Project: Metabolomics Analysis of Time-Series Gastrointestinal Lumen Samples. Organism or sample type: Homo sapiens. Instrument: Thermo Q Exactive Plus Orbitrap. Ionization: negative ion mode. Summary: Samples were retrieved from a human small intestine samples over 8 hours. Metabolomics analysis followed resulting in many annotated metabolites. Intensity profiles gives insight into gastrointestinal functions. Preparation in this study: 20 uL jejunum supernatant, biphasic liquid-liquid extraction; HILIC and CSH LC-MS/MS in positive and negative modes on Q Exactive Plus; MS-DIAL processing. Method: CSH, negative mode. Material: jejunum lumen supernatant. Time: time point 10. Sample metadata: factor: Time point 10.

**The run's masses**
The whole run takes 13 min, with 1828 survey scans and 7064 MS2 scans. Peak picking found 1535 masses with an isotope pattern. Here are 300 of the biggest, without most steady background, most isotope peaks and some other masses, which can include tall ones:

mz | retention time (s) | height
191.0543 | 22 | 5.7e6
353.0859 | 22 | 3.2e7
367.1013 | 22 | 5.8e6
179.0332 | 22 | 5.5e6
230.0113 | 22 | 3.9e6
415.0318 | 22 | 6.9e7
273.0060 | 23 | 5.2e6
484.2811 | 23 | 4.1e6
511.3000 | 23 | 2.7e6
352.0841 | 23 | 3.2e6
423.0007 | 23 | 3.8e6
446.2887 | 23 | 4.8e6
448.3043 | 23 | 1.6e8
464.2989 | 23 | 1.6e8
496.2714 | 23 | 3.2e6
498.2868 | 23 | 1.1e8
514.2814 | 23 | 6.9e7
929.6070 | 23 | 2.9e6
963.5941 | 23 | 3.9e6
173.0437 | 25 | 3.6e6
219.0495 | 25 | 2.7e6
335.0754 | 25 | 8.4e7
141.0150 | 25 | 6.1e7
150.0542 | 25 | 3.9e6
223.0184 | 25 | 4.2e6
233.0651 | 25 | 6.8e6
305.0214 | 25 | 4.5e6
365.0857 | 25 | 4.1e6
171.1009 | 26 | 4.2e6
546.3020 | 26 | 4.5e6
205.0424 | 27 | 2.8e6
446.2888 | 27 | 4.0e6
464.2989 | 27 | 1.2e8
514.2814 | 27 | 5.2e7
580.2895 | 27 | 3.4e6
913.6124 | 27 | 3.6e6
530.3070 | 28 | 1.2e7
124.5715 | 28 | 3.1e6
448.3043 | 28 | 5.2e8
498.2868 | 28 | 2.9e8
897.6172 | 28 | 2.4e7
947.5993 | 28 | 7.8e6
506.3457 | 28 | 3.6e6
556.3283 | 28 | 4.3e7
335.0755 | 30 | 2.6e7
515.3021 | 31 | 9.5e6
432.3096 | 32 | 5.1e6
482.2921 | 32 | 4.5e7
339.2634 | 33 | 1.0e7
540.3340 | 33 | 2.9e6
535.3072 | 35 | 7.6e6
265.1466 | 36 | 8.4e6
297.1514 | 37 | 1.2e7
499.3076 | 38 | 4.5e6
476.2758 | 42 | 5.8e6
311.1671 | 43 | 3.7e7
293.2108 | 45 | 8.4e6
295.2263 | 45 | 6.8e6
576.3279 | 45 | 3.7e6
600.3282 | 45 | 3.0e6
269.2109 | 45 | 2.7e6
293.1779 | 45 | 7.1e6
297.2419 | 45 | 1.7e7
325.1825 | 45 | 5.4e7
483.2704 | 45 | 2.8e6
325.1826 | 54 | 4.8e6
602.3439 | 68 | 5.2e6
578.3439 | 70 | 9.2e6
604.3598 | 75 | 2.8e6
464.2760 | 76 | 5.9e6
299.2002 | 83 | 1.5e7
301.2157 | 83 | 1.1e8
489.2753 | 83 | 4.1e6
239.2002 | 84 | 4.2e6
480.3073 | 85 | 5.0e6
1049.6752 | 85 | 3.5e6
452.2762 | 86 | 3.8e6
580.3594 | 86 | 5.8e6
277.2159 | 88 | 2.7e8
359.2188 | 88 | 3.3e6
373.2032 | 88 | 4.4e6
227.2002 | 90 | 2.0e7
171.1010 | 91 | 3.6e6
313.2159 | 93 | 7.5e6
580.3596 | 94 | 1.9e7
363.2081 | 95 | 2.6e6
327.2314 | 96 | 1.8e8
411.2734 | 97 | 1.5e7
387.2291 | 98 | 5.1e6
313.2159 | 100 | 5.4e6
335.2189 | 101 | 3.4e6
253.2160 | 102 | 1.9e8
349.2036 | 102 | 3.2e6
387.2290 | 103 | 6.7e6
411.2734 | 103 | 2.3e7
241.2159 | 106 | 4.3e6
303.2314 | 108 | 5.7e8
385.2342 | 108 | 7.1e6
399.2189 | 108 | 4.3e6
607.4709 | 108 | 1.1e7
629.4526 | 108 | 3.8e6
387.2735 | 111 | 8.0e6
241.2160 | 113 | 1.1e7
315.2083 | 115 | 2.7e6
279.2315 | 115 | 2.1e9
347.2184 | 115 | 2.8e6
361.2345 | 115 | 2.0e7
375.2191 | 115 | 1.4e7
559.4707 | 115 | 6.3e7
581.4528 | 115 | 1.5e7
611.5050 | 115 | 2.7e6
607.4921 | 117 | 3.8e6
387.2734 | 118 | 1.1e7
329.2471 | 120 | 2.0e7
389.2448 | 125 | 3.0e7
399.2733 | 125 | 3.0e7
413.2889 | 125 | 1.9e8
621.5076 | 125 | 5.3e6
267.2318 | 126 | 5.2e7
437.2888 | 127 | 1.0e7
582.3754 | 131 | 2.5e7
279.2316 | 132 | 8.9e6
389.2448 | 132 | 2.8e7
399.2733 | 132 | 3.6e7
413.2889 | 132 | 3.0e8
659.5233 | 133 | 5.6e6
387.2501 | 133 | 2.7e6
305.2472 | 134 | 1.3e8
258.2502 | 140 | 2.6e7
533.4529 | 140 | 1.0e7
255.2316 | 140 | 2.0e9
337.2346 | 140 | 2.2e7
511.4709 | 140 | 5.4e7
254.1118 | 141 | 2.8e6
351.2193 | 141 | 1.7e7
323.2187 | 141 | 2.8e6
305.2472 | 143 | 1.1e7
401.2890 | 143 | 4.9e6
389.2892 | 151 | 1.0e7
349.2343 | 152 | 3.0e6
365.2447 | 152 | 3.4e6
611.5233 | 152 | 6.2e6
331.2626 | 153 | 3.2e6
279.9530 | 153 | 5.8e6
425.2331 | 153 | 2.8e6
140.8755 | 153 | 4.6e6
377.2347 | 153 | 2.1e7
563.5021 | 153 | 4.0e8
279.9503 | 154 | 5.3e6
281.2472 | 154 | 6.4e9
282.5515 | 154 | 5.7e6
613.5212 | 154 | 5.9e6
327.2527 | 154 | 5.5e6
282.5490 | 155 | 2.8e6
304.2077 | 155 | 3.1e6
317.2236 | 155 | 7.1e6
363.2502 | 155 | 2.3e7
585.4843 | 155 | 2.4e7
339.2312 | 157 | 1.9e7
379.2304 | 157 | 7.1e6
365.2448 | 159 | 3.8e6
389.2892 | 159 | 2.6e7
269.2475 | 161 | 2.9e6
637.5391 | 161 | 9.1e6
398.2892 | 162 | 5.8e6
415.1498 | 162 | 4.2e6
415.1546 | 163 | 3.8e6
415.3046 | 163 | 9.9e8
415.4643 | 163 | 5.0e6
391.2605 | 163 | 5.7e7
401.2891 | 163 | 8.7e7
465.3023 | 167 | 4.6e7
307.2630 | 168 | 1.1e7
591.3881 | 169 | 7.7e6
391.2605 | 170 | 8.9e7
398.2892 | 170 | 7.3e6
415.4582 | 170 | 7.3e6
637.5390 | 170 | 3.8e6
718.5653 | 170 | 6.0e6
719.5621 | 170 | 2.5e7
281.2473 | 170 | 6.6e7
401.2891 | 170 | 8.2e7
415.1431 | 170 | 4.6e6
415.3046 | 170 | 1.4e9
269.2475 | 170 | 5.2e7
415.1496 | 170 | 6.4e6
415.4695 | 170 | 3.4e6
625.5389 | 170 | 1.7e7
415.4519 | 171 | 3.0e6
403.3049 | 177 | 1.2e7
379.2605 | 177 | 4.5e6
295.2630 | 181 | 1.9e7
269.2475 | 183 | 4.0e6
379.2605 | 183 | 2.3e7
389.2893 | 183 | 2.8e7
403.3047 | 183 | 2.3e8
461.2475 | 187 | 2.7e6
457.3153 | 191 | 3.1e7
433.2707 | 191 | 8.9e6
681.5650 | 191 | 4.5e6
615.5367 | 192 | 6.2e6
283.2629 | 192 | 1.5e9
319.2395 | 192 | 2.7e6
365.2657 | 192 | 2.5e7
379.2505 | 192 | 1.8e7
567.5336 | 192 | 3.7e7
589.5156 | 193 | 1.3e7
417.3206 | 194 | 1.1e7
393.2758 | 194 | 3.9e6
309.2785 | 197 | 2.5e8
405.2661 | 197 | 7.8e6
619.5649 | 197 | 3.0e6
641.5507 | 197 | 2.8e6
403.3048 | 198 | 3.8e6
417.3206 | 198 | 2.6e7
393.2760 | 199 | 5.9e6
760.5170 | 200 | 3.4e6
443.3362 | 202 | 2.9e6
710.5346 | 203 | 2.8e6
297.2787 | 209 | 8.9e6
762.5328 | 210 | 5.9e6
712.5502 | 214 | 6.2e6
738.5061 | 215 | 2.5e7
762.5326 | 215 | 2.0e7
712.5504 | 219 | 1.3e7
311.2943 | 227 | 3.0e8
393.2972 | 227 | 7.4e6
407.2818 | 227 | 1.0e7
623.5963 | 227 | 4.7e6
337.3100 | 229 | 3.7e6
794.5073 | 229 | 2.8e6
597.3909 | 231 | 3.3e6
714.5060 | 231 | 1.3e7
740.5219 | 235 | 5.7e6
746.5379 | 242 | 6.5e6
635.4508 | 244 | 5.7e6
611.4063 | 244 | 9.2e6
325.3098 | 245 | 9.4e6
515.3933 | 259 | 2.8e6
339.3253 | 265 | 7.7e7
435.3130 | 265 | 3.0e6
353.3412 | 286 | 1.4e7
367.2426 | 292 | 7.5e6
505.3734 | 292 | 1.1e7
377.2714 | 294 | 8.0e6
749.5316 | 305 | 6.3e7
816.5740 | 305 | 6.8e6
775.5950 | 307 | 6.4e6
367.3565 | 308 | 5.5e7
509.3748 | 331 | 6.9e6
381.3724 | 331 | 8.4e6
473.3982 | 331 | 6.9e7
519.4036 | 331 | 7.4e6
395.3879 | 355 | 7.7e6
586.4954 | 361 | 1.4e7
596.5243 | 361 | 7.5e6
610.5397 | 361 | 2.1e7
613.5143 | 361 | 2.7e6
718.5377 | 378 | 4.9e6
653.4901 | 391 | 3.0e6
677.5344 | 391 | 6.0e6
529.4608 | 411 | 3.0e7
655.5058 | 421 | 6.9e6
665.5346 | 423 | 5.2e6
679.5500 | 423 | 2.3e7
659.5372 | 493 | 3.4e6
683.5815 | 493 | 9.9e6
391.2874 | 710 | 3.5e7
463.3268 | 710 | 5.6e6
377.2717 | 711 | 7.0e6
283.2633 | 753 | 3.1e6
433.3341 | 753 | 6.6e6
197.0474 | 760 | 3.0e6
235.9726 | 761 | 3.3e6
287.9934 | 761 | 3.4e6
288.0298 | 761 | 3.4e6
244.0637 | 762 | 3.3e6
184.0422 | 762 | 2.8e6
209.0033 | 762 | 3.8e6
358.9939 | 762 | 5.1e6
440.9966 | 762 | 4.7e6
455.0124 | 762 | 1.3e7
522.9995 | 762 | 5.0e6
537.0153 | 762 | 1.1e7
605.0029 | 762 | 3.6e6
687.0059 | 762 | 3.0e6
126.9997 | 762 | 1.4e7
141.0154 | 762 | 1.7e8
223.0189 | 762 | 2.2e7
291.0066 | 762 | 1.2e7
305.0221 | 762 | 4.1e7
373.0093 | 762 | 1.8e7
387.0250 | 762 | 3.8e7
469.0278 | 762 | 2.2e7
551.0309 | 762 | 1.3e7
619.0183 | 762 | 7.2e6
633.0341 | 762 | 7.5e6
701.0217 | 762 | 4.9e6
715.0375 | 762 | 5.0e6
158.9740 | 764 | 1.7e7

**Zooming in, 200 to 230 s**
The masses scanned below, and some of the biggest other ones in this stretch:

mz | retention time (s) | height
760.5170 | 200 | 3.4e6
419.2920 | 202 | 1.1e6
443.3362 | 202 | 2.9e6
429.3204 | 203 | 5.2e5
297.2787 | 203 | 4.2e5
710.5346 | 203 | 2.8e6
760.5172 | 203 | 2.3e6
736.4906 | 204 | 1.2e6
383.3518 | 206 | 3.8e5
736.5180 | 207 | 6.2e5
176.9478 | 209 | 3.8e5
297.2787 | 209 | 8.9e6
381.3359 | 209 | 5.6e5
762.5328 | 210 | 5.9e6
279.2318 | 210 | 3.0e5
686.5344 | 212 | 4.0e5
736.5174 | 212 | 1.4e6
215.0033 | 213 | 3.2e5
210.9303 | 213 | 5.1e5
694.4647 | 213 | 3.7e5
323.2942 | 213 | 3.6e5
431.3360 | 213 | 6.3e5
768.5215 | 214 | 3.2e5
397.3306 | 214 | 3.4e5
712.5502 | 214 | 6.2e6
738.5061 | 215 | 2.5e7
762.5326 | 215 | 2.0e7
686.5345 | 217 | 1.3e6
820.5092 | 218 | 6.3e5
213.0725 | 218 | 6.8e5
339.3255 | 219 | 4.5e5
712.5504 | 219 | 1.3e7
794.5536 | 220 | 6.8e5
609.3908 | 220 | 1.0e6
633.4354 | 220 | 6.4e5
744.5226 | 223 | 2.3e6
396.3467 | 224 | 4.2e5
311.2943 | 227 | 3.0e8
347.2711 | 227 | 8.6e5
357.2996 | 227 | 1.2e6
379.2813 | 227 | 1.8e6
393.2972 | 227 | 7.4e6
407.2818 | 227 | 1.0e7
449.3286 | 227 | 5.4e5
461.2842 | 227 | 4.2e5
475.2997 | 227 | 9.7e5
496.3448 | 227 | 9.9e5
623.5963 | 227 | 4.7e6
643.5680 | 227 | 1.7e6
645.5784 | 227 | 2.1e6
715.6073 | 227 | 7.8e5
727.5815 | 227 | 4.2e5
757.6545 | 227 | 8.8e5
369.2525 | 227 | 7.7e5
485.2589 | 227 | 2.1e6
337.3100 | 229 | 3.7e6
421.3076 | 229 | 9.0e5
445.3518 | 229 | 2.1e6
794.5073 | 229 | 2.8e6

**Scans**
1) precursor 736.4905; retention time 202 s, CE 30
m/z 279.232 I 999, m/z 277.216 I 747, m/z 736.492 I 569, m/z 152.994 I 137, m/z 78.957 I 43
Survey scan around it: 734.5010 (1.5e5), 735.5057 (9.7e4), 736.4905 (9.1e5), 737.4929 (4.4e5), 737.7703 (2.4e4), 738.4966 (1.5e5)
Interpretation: A weak lead: PE 36:5, C41H72NO8P, [M-H]-.
Annotated peaks:
- 152.994 C3H6O5P-
- 277.216 C18H29O2-
- 279.232 C18H31O2-
- 736.492 C41H71NO8P- (precursor)

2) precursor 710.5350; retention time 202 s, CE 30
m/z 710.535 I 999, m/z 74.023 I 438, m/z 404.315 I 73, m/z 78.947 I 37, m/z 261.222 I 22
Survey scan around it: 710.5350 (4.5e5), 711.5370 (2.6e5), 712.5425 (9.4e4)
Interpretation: Best ion formula, uncertain: C44H72NO6-.

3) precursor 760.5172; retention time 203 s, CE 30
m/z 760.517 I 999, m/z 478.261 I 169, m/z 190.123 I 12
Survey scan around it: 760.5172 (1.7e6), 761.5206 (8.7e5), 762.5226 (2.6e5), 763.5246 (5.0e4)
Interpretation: Best ion formula, uncertain: C44H76NO5P2-. A better scan would help confirm this.
Annotated peaks:
- 190.123 C12H16NO-
- 478.261 C26H42NO3P2-
- 760.517 C44H76NO5P2- (precursor)

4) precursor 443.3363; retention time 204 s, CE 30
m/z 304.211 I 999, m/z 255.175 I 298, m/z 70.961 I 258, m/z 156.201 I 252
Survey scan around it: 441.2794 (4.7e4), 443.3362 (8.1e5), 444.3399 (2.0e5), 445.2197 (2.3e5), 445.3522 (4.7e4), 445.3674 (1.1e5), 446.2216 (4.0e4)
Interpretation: Best ion formula, uncertain: C25H47O6-. This ion alone may not settle the call. Some main peaks are unassigned, so the spectrum may be mixed.

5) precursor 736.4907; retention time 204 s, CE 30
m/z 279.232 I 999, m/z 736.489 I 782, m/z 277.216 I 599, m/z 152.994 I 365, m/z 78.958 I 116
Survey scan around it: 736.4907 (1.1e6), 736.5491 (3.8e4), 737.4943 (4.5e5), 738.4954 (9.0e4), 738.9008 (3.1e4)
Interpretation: Ion C41H71NO8P-, likely [M-H]- of C41H72NO8P; structure open. Likely class: Glycerophospholipids.
Ranked candidates for C41H72NO8P [M-H]-:
- CCC=CCC=CCC=CCCCCCCCC(=O)OCC(O)COP(=O)(O)OCCNC(=O)CCCCCCCC=CCC=CCCCCC (0.29)
- something else (0.71)
Annotated peaks:
- 152.994 C3H6O5P-
- 277.216 C18H29O2-
- 279.232 C18H31O2-
- 736.489 C41H71NO8P- (precursor)

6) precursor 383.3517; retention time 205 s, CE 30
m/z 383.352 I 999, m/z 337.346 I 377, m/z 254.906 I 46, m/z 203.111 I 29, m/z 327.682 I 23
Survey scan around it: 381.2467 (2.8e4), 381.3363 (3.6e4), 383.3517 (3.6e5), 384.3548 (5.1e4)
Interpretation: The ion is C24H47O3-. Likely class: Fatty Acyls.
Annotated peaks:
- 337.346 C23H45O- (CH2O2 lost)
- 383.352 C24H47O3- (precursor)

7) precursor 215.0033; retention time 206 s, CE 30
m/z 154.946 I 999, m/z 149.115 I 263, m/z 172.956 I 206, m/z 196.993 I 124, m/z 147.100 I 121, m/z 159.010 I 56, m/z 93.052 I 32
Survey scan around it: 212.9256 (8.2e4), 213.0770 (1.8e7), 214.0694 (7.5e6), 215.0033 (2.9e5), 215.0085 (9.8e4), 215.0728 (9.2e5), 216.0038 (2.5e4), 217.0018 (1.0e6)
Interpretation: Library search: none. Ranked ion formulas (unconfirmed): C10H9Cl2O- 0.64. The first would be C10H10Cl2O as [M-H]-. The spectrum may be mixed.

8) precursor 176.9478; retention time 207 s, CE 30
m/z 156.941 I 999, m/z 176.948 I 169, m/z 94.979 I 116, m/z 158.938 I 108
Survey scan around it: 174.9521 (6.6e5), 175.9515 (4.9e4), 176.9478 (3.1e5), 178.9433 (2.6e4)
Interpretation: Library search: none. No confident formula. Neutral losses: H2O to 158.938, HF to 156.941.

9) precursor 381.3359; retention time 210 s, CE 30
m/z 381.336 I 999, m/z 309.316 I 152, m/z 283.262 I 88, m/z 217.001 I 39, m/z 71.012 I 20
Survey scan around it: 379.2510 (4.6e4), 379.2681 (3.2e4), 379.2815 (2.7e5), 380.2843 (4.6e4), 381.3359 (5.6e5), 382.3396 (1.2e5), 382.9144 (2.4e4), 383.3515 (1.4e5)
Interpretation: Ion C24H45O3-, likely [M-H]- of C24H46O3; structure open.
Ranked candidates for C24H46O3 [M-H]-:
- 5-oxotetracosanoic acid, CCCCCCCCCCCCCCCCCCCC(=O)CCCC(=O)O (0.46)
- something else (0.54)
Annotated peaks:
- 283.262 C18H35O2- (C6H10O lost)
- 309.316 C21H41O- (C3H4O2 lost)
- 381.336 C24H45O3- (precursor)

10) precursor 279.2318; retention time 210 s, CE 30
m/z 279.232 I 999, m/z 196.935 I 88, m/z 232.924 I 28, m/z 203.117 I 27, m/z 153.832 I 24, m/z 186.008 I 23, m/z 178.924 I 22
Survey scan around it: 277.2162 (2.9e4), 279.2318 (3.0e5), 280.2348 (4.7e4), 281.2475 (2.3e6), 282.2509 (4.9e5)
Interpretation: The ion is C18H31O2-. Possibly formed in the source.

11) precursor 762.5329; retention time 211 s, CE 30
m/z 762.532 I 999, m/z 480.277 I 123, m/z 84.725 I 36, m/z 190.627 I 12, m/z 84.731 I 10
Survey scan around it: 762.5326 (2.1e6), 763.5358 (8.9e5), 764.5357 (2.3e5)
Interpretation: Ion C44H76NO7S-, likely [M-H]- of C44H77NO7S; structure open. A better scan would help confirm this.
Ranked candidates for C44H77NO7S [M-H]-:
- CCCCCCCCC=CCCCCCCCC(=O)OC1CCC2(C)C(CCC3C2CC(O)C2(C)C(C(C)CCC(=O)NCCS(=O)(=O)O)CCC32)C1 (0.34)
- something else (0.66)
Annotated peaks:
- 480.277 C26H42NO5S-
- 762.532 C44H76NO7S- (precursor)

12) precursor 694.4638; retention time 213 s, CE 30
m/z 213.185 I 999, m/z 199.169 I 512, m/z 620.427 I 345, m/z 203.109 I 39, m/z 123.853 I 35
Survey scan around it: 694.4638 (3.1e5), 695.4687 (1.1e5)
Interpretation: phosphatidylcholine; PC 12:0_13:0; C33H66NO8P; [M+CH3COO]-.
Annotated peaks:
- 199.169 C12H23O2-
- 213.185 C13H25O2-
- 620.427 C32H63NO8P- (C3H6O2 lost)

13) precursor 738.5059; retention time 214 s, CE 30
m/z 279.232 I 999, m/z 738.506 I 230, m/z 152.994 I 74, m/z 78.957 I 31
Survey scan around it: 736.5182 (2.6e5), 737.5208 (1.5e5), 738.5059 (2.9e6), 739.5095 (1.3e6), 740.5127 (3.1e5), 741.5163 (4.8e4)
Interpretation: The ion is C41H73NO8P-. Likely class: Glycerophospholipids.
Annotated peaks:
- 152.994 C3H6O5P-
- 279.232 C18H31O2-
- 738.506 C41H73NO8P- (precursor)

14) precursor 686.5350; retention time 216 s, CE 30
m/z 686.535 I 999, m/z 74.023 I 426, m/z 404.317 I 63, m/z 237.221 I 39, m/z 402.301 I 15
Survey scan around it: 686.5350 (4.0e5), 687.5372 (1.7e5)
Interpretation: Best ion formula, uncertain: C42H72NO6-.

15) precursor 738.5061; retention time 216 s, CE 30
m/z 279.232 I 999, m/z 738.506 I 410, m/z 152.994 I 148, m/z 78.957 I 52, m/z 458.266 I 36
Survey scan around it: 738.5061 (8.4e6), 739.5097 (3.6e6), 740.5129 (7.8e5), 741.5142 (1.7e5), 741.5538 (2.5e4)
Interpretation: The ion is C41H73NO8P-. Likely class: Glycerophospholipids.
Annotated peaks:
- 152.994 C3H6O5P-
- 279.232 C18H31O2-
- 738.506 C41H73NO8P- (precursor)

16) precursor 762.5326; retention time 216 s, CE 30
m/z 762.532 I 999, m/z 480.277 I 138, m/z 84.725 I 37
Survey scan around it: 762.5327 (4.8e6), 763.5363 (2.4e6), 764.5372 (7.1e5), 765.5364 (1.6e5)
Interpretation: Ion C44H76NO7S-, likely [M-H]- of C44H77NO7S; structure open. A better scan would help confirm this.
Ranked candidates for C44H77NO7S [M-H]-:
- CCCCCCCCC=CCCCCCCCC(=O)OC1CCC2(C)C(CCC3C2CC(O)C2(C)C(C(C)CCC(=O)NCCS(=O)(=O)O)CCC32)C1 (0.34)
- something else (0.66)
Annotated peaks:
- 480.277 C26H42NO5S-
- 762.532 C44H76NO7S- (precursor)

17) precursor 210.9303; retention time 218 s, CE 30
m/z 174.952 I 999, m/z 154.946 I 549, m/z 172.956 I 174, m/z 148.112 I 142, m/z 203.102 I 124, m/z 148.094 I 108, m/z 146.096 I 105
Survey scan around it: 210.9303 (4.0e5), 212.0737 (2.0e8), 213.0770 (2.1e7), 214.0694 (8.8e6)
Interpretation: Reads as inorganic or metal-containing ion.

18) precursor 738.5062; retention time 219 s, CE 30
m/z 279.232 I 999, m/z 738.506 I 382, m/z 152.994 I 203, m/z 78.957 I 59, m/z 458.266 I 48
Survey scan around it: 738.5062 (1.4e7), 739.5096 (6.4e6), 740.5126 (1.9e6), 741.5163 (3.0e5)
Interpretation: Ion C41H73NO8P-, likely [M-H]- of C41H74NO8P; structure open. Likely class: Glycerophospholipids.
Annotated peaks:
- 152.994 C3H6O5P-
- 279.232 C18H31O2-
- 458.266 C23H41NO6P-
- 738.506 C41H73NO8P- (precursor)

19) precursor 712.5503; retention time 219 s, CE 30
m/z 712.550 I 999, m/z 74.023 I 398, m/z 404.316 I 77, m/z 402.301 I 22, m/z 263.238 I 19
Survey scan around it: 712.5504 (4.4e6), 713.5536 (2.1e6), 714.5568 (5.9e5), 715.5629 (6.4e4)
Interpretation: Ion C44H74NO6-, likely [M-H]- of C44H75NO6; structure open.

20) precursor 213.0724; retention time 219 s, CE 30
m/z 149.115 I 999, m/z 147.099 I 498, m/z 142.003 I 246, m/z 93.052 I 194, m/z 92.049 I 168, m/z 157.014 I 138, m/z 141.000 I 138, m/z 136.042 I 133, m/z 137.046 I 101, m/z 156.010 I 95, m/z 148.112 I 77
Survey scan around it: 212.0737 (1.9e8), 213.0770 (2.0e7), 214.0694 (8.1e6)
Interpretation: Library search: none. No confident formula. The spectrum may be mixed.

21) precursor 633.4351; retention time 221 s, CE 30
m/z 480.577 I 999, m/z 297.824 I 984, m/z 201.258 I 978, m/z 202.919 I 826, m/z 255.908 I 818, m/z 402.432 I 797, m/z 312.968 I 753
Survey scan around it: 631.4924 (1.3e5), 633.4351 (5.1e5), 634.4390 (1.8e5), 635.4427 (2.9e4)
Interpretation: Best ion formula, uncertain: C37H61O8-. A better scan would help confirm this. Some main peaks are unassigned, so the spectrum may be mixed.

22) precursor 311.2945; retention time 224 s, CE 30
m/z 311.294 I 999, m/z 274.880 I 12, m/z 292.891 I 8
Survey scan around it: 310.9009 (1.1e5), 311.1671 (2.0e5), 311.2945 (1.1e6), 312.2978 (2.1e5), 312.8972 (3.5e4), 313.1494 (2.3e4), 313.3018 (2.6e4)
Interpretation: Best ion formula, uncertain: C20H39O2-.

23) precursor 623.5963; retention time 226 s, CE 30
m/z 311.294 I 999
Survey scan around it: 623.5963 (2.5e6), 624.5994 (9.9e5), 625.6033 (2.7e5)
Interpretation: Elutes with scan 22, and the two masses fit one molecule, C20H40O2, as [M-H]- there and [2M-H]- here. That would make the ion C40H79O4-.
Annotated peaks:
- 311.294 C20H39O2-

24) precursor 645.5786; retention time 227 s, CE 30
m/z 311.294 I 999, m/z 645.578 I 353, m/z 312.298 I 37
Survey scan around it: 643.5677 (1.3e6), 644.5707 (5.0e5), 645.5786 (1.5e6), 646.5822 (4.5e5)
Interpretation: Appears at about the same time as scan 22, and the two masses fit one molecule, C20H40O2, as [M-H]- there and [2M+Na-2H]- here. Going by this scan only: Best ion formula, uncertain: C42H77O4-. A better scan would help confirm this.
Ranked candidates for C42H78O4 [M-H]-:
- 9-icosanoyloxydocosa-13,16-dienoic acid, CCCCCC=CCC=CCCCC(CCCCCCCC(=O)O)OC(=O)CCCCCCCCCCCCCCCCCCC (0.15)
- something else (0.85)
Annotated peaks:
- 311.294 C20H39O2-
- 645.578 C42H77O4- (precursor)

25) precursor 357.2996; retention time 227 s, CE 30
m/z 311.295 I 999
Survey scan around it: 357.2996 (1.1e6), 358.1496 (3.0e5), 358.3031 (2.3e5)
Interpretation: The ion is C21H41O4-.
Annotated peaks:
- 311.295 C20H39O2- (CH2O2 lost)

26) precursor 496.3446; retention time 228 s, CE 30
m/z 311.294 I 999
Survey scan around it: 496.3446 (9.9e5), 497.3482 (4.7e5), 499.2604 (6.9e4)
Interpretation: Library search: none. Ranked ion formulas (unconfirmed): C28H50NO4S- 0.69. The first would be C28H51NO4S as [M-H]-.

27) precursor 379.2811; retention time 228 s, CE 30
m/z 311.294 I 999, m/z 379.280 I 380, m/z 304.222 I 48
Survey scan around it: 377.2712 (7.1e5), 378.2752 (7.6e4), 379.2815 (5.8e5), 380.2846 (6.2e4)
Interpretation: Appears at about the same time as scan 22, and together they fit one molecule, C20H40O2, as [M-H]- there and [M-H+HCOONa]- here. That would make the ion C21H40NaO4-.
Annotated peaks:
- 311.294 C20H39O2- (CHNaO2 lost)
- 379.280 C21H40NaO4- (precursor)

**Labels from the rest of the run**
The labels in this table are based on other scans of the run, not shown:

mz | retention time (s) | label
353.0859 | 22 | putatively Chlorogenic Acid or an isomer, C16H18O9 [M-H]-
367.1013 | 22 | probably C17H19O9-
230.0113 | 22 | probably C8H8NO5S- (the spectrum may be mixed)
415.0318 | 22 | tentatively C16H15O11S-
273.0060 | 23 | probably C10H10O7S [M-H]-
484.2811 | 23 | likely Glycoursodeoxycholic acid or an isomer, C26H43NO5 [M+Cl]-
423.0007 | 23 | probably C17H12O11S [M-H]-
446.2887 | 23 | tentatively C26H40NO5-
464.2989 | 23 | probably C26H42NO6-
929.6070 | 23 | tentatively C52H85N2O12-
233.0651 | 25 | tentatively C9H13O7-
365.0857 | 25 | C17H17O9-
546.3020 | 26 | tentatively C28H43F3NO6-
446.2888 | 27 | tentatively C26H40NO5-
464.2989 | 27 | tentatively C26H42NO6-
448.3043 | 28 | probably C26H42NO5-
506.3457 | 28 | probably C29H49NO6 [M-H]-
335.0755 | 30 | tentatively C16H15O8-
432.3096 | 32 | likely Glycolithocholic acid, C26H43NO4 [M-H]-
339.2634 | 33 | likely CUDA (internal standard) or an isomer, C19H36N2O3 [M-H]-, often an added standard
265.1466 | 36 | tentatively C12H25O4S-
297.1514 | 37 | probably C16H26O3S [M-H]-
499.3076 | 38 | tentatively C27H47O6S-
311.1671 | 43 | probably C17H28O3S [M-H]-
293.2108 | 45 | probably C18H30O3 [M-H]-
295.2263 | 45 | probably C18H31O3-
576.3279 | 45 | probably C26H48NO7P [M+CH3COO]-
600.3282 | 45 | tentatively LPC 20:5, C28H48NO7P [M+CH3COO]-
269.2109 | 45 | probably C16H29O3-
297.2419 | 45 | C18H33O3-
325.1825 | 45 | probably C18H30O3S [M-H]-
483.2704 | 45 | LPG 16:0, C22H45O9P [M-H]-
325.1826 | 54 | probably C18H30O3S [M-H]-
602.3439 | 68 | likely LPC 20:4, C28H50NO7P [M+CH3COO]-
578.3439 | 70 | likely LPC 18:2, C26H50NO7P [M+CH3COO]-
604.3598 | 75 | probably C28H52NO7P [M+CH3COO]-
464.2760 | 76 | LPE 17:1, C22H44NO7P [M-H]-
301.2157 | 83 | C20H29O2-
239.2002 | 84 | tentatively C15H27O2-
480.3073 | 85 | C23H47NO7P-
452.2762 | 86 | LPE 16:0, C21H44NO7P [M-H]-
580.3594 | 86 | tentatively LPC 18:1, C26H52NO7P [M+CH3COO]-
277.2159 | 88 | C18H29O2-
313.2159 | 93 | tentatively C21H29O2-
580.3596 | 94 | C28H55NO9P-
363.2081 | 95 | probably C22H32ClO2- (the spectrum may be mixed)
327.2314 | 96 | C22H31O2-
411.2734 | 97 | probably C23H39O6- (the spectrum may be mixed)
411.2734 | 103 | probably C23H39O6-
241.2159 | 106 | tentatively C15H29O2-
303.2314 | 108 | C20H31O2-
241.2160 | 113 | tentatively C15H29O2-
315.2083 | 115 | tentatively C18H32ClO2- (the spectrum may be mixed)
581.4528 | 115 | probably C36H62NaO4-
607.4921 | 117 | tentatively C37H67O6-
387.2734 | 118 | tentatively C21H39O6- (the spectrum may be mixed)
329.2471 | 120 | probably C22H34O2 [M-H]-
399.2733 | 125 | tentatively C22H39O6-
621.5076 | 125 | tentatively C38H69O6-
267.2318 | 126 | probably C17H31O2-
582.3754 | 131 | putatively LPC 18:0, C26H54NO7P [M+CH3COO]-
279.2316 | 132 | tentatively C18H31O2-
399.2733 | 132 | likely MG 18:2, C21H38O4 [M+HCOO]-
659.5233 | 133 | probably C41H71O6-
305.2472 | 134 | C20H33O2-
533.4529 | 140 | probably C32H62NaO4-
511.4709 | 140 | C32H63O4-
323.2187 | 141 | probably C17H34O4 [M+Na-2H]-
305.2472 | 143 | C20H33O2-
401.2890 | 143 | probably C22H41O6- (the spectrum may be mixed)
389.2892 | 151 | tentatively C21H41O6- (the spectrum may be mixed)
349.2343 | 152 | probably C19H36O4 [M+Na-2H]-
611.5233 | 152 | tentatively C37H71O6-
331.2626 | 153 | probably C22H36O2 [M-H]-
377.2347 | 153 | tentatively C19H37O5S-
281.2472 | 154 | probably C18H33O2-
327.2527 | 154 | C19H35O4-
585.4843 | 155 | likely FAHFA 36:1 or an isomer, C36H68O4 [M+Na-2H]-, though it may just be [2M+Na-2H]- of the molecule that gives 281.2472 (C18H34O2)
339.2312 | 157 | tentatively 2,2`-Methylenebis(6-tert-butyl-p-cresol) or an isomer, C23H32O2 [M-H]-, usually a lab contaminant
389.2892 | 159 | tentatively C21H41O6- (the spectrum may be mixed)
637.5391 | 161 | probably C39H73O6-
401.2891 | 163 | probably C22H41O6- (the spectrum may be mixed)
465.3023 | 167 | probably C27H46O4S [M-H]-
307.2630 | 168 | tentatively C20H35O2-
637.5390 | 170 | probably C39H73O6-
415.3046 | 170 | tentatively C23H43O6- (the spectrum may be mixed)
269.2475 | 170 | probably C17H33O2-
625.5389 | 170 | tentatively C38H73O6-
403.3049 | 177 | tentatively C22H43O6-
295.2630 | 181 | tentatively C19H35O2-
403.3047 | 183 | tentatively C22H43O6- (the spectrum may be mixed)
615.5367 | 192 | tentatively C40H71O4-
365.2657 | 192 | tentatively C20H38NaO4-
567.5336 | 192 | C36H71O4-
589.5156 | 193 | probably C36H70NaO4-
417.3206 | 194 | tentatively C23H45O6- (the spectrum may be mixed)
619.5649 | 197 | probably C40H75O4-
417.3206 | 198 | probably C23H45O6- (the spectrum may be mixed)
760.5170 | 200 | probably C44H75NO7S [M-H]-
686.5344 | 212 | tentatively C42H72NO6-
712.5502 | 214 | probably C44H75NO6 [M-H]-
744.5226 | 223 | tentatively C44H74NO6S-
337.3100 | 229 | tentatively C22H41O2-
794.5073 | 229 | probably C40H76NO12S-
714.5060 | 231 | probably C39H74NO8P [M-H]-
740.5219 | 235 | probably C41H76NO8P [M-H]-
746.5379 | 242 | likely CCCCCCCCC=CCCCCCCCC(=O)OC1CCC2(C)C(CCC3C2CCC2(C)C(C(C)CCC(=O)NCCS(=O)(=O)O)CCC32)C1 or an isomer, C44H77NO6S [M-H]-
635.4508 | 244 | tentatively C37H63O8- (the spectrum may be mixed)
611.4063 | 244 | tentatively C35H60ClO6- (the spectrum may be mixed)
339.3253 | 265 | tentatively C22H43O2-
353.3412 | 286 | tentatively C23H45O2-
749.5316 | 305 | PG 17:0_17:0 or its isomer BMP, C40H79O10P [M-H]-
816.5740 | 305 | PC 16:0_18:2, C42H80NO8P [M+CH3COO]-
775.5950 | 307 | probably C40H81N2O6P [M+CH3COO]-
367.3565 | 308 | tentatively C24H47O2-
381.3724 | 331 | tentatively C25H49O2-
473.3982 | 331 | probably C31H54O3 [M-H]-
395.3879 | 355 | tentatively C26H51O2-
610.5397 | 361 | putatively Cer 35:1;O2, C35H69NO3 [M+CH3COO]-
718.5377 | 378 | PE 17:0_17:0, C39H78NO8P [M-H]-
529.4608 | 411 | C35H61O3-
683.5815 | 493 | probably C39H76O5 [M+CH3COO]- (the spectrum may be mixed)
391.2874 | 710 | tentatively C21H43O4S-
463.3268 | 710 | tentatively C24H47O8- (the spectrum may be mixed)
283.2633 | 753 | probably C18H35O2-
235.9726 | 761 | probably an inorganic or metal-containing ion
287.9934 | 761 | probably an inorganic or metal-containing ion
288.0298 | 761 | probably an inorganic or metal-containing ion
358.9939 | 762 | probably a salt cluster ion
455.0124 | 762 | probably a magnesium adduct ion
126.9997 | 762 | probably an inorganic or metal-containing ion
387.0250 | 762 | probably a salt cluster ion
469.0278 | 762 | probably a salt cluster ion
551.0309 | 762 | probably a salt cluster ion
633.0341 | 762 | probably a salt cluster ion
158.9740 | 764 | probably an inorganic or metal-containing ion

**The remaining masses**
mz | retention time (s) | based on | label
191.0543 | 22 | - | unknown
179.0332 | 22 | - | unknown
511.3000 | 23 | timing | probably [M+NO3]- of the molecule that gives 484.2811 (likely Glycoursodeoxycholic acid or an isomer)
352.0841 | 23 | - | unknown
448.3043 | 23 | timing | probably [M-H]- of the molecule that gives 484.2811 (likely Glycoursodeoxycholic acid or an isomer)
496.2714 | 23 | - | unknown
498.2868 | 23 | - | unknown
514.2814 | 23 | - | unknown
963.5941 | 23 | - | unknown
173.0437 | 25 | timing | probably [M-H]- of the molecule that gives 233.0651 (tentatively C7H10O5)
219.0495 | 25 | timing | probably [M+HCOO]- of the molecule that gives 233.0651 (tentatively C7H10O5)
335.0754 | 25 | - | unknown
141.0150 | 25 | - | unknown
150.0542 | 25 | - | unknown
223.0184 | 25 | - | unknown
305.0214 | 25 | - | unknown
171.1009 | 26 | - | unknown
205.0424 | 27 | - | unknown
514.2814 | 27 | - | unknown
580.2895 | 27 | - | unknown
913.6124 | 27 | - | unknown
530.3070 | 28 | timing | probably [M-H+CH3COONa]- of the molecule that gives 448.3043 (C26H43NO5)
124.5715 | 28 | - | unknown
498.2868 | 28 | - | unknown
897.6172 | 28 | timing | probably [2M-H]- of the molecule that gives 448.3043 (C26H43NO5)
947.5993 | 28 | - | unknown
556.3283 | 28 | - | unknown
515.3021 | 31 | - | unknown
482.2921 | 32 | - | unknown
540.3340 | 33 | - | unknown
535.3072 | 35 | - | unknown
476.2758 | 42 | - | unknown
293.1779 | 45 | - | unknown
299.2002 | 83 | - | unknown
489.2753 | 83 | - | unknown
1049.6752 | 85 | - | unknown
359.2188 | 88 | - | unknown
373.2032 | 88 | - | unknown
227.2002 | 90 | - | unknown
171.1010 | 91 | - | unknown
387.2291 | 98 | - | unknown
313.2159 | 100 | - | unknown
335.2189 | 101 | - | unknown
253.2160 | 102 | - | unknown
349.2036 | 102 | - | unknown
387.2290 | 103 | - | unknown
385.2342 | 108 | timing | probably [M-H+CH3COONa]- of the molecule that gives 303.2314 (C20H32O2)
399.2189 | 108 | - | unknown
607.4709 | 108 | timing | probably [2M-H]- of the molecule that gives 303.2314 (C20H32O2)
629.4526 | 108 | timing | probably [2M+Na-2H]- of the molecule that gives 303.2314 (C20H32O2)
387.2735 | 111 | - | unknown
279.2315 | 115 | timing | probably [M-H]- of the molecule that gives 315.2083 (tentatively C18H32O2)
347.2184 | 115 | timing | probably [M-H+HCOONa]- of the molecule that gives 315.2083 (tentatively C18H32O2)
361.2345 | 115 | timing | probably [M-H+CH3COONa]- of the molecule that gives 315.2083 (tentatively C18H32O2)
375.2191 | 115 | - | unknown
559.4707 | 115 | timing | probably [2M-H]- of the molecule that gives 315.2083 (tentatively C18H32O2)
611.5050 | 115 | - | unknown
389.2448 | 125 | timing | probably [M+Cl]- of the molecule that gives 399.2733 (tentatively C21H38O4)
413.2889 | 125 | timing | probably [M+CH3COO]- of the molecule that gives 399.2733 (tentatively C21H38O4)
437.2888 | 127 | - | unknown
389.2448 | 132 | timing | probably [M+Cl]- of the molecule that gives 399.2733 (likely MG 18:2)
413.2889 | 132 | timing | probably [M+CH3COO]- of the molecule that gives 399.2733 (likely MG 18:2)
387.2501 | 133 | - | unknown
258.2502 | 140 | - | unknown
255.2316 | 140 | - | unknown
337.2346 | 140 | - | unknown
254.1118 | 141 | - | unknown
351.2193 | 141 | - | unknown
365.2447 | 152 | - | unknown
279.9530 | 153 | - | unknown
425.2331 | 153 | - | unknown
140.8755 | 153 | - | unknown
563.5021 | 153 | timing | probably [2M-H]- of the molecule that gives 281.2472 (C18H34O2)
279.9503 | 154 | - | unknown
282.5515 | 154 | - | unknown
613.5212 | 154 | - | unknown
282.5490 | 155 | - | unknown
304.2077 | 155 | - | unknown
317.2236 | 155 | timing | probably [M+Cl]- of the molecule that gives 281.2472 (C18H34O2)
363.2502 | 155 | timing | probably [M-H+CH3COONa]- of the molecule that gives 281.2472 (C18H34O2)
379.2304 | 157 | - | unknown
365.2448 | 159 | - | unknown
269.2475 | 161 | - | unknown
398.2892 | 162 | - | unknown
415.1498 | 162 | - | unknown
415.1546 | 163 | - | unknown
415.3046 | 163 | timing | probably [M+CH3COO]- of the molecule that gives 401.2891 (C21H40O4)
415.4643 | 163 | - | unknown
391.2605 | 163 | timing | probably [M+Cl]- of the molecule that gives 401.2891 (C21H40O4)
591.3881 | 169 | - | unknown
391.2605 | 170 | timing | probably [M+Cl]- of the molecule that gives 415.3046 (tentatively C21H40O4)
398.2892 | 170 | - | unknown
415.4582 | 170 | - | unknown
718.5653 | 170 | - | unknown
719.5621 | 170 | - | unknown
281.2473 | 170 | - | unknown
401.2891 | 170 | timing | probably [M+HCOO]- of the molecule that gives 415.3046 (tentatively C21H40O4)
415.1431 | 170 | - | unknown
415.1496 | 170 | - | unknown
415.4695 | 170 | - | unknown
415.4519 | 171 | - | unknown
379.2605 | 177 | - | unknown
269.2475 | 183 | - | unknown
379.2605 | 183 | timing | probably [M+Cl]- of the molecule that gives 403.3047 (tentatively C20H40O4)
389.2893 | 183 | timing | probably [M+HCOO]- of the molecule that gives 403.3047 (tentatively C20H40O4)
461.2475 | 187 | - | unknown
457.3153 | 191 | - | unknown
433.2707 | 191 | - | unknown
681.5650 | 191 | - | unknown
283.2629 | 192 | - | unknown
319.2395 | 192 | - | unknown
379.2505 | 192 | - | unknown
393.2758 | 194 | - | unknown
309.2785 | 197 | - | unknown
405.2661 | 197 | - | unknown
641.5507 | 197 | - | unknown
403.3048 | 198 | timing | probably [M+HCOO]- of the molecule that gives 417.3206 (C21H42O4)
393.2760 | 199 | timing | probably [M+Cl]- of the molecule that gives 417.3206 (C21H42O4)
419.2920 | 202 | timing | probably [M+Cl]- of the molecule that gives 443.3362 (tentatively C23H44O4)
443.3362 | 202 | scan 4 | tentatively C25H47O6- (the spectrum may be mixed), which with 429.3204 and 419.2920 fits [M+CH3COO]- of C23H44O4
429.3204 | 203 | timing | probably [M+HCOO]- of the molecule that gives 443.3362 (tentatively C23H44O4)
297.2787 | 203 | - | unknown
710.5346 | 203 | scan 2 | tentatively C44H72NO6-
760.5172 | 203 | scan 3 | tentatively C44H76NO5P2-
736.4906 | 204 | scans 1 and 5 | tentatively PE 36:5, C41H72NO8P [M-H]-
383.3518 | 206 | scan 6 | C24H47O3-
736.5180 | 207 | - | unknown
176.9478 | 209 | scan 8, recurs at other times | unknown (perhaps background, or a peak's tail)
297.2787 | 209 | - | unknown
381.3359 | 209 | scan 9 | probably C24H46O3 [M-H]-
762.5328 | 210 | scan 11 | probably C44H77NO7S [M-H]-
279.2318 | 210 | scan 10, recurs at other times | probably C18H31O2- (perhaps background, or a peak's tail)
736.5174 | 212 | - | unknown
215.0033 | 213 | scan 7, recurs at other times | unknown (perhaps background, or a peak's tail)
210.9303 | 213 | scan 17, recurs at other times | probably an inorganic or metal-containing ion (perhaps background, or a peak's tail)
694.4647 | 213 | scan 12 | PC 12:0_13:0, C33H66NO8P [M+CH3COO]-
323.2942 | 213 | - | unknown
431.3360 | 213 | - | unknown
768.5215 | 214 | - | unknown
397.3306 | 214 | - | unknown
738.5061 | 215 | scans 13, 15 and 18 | probably C41H74NO8P [M-H]-
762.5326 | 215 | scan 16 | probably C44H77NO7S [M-H]-
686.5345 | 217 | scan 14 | tentatively C42H72NO6-
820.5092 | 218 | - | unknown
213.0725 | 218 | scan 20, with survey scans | probably an isotope peak of 212.0686
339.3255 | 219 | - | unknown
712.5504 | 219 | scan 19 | probably C44H75NO6 [M-H]-
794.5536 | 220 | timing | probably [M-H+CH3COONa]- of the molecule that gives 712.5504 (C44H75NO6)
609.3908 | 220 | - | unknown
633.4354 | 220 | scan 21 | tentatively C37H61O8- (the spectrum may be mixed)
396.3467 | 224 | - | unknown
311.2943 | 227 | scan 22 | tentatively C20H39O2-, which with 347.2711, 379.2813, 393.2972 and 623.5963 fits [M-H]- of C20H40O2
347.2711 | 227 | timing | probably [M+Cl]- of the molecule that gives 311.2943 (tentatively C20H40O2)
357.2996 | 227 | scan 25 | C21H41O4-
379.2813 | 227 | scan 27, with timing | probably [M-H+HCOONa]- of the molecule that gives 311.2943 (tentatively C20H40O2)
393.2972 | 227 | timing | probably [M-H+CH3COONa]- of the molecule that gives 311.2943 (tentatively C20H40O2)
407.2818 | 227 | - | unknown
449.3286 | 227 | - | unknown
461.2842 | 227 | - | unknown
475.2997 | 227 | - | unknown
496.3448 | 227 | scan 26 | unknown
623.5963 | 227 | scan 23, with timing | probably [2M-H]- of the molecule that gives 311.2943 (tentatively C20H40O2)
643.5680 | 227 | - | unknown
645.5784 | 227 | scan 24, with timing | tentatively C42H77O4-, though it may just be [2M+Na-2H]- of the molecule that gives 311.2943 (tentatively C20H40O2)
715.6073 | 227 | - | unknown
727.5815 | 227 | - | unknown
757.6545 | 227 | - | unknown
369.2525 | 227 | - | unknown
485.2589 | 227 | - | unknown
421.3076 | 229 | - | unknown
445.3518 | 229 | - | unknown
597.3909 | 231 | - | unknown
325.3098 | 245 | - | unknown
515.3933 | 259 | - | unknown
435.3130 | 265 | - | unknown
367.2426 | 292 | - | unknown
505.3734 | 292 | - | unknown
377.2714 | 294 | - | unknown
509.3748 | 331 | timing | probably [M+Cl]- of the molecule that gives 473.3982 (C31H54O3)
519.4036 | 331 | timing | probably [M+HCOO]- of the molecule that gives 473.3982 (C31H54O3)
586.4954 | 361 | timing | probably [M+Cl]- of the molecule that gives 610.5397 (putatively Cer 35:1;O2)
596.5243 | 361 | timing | probably [M+HCOO]- of the molecule that gives 610.5397 (putatively Cer 35:1;O2)
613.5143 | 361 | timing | probably [M+NO3]- of the molecule that gives 610.5397 (putatively Cer 35:1;O2)
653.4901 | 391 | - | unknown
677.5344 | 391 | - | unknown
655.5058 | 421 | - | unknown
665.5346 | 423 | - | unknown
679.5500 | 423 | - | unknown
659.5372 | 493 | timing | probably [M+Cl]- of the molecule that gives 683.5815 (C39H76O5)
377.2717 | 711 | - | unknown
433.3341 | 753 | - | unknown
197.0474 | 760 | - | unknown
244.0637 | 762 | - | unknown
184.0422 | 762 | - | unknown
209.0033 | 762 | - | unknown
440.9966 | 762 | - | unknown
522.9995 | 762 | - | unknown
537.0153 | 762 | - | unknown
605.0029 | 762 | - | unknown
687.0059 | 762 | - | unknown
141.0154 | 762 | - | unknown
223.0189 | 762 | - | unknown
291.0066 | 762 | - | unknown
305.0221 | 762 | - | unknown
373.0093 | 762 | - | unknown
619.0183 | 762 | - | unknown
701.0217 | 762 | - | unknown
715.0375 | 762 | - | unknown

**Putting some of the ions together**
- At 23 s, 3 masses probably come from one molecule, likely Glycoursodeoxycholic acid or an isomer (C26H43NO5): 484.2811 [M+Cl]-, 448.3043 [M-H]- and 511.3000 [M+NO3]-.
- At 25 s, 3 masses probably come from one molecule, C7H10O5: 233.0651 [M+CH3COO]-, 173.0437 [M-H]- and 219.0495 [M+HCOO]-.
- At 28 s, 3 masses probably come from one molecule, C26H43NO5: 448.3043 [M-H]-, 530.3070 [M-H+CH3COONa]- and 897.6172 [2M-H]-.
- At 108 s, 4 masses probably come from one molecule, C20H32O2: 303.2314 [M-H]-, 385.2342 [M-H+CH3COONa]-, 607.4709 [2M-H]- and 629.4526 [2M+Na-2H]-.
- At 115 s, 5 masses probably come from one molecule, C18H32O2: 315.2083 [M+Cl]-, 279.2315 [M-H]-, 347.2184 [M-H+HCOONa]-, 361.2345 [M-H+CH3COONa]- and 559.4707 [2M-H]-.
- At 125 s, 3 masses probably come from one molecule, C21H38O4: 399.2733 [M+HCOO]-, 413.2889 [M+CH3COO]- and 389.2448 [M+Cl]-.
- At 132 s, 3 masses probably come from one molecule, likely MG 18:2 (C21H38O4): 399.2733 [M+HCOO]-, 413.2889 [M+CH3COO]- and 389.2448 [M+Cl]-.
- At 154 s, 4 masses probably come from one molecule, C18H34O2: 281.2472 [M-H]-, 317.2236 [M+Cl]-, 363.2502 [M-H+CH3COONa]- and 563.5021 [2M-H]-.
- At 163 s, 3 masses probably come from one molecule, C21H40O4: 401.2891 [M+HCOO]-, 415.3046 [M+CH3COO]- and 391.2605 [M+Cl]-.
- At 170 s, 3 masses probably come from one molecule, C21H40O4: 415.3046 [M+CH3COO]-, 401.2891 [M+HCOO]- and 391.2605 [M+Cl]-.
- At 183 s, 3 masses probably come from one molecule, C20H40O4: 403.3047 [M+CH3COO]-, 389.2893 [M+HCOO]- and 379.2605 [M+Cl]-.
- At 198 s, 3 masses probably come from one molecule, C21H42O4: 417.3206 [M+CH3COO]-, 403.3048 [M+HCOO]- and 393.2760 [M+Cl]-.
- At 202 s, 3 masses probably come from one molecule, C23H44O4: 443.3362 [M+CH3COO]-, 429.3204 [M+HCOO]- and 419.2920 [M+Cl]-.
- At 219 s, 2 masses probably come from one molecule, C44H75NO6: 712.5504 [M-H]- and 794.5536 [M-H+CH3COONa]-.
- At 227 s, 5 masses probably come from one molecule, C20H40O2: 311.2943 [M-H]-, 347.2711 [M+Cl]-, 379.2813 [M-H+HCOONa]-, 393.2972 [M-H+CH3COONa]- and 623.5963 [2M-H]-.
- At 331 s, 3 masses probably come from one molecule, C31H54O3: 473.3982 [M-H]-, 519.4036 [M+HCOO]- and 509.3748 [M+Cl]-.
- At 361 s, 4 masses probably come from one molecule, putatively Cer 35:1;O2 (C35H69NO3): 610.5397 [M+CH3COO]-, 596.5243 [M+HCOO]-, 586.4954 [M+Cl]- and 613.5143 [M+NO3]-.
- At 493 s, 2 masses probably come from one molecule, C39H76O5: 683.5815 [M+CH3COO]- and 659.5372 [M+Cl]-.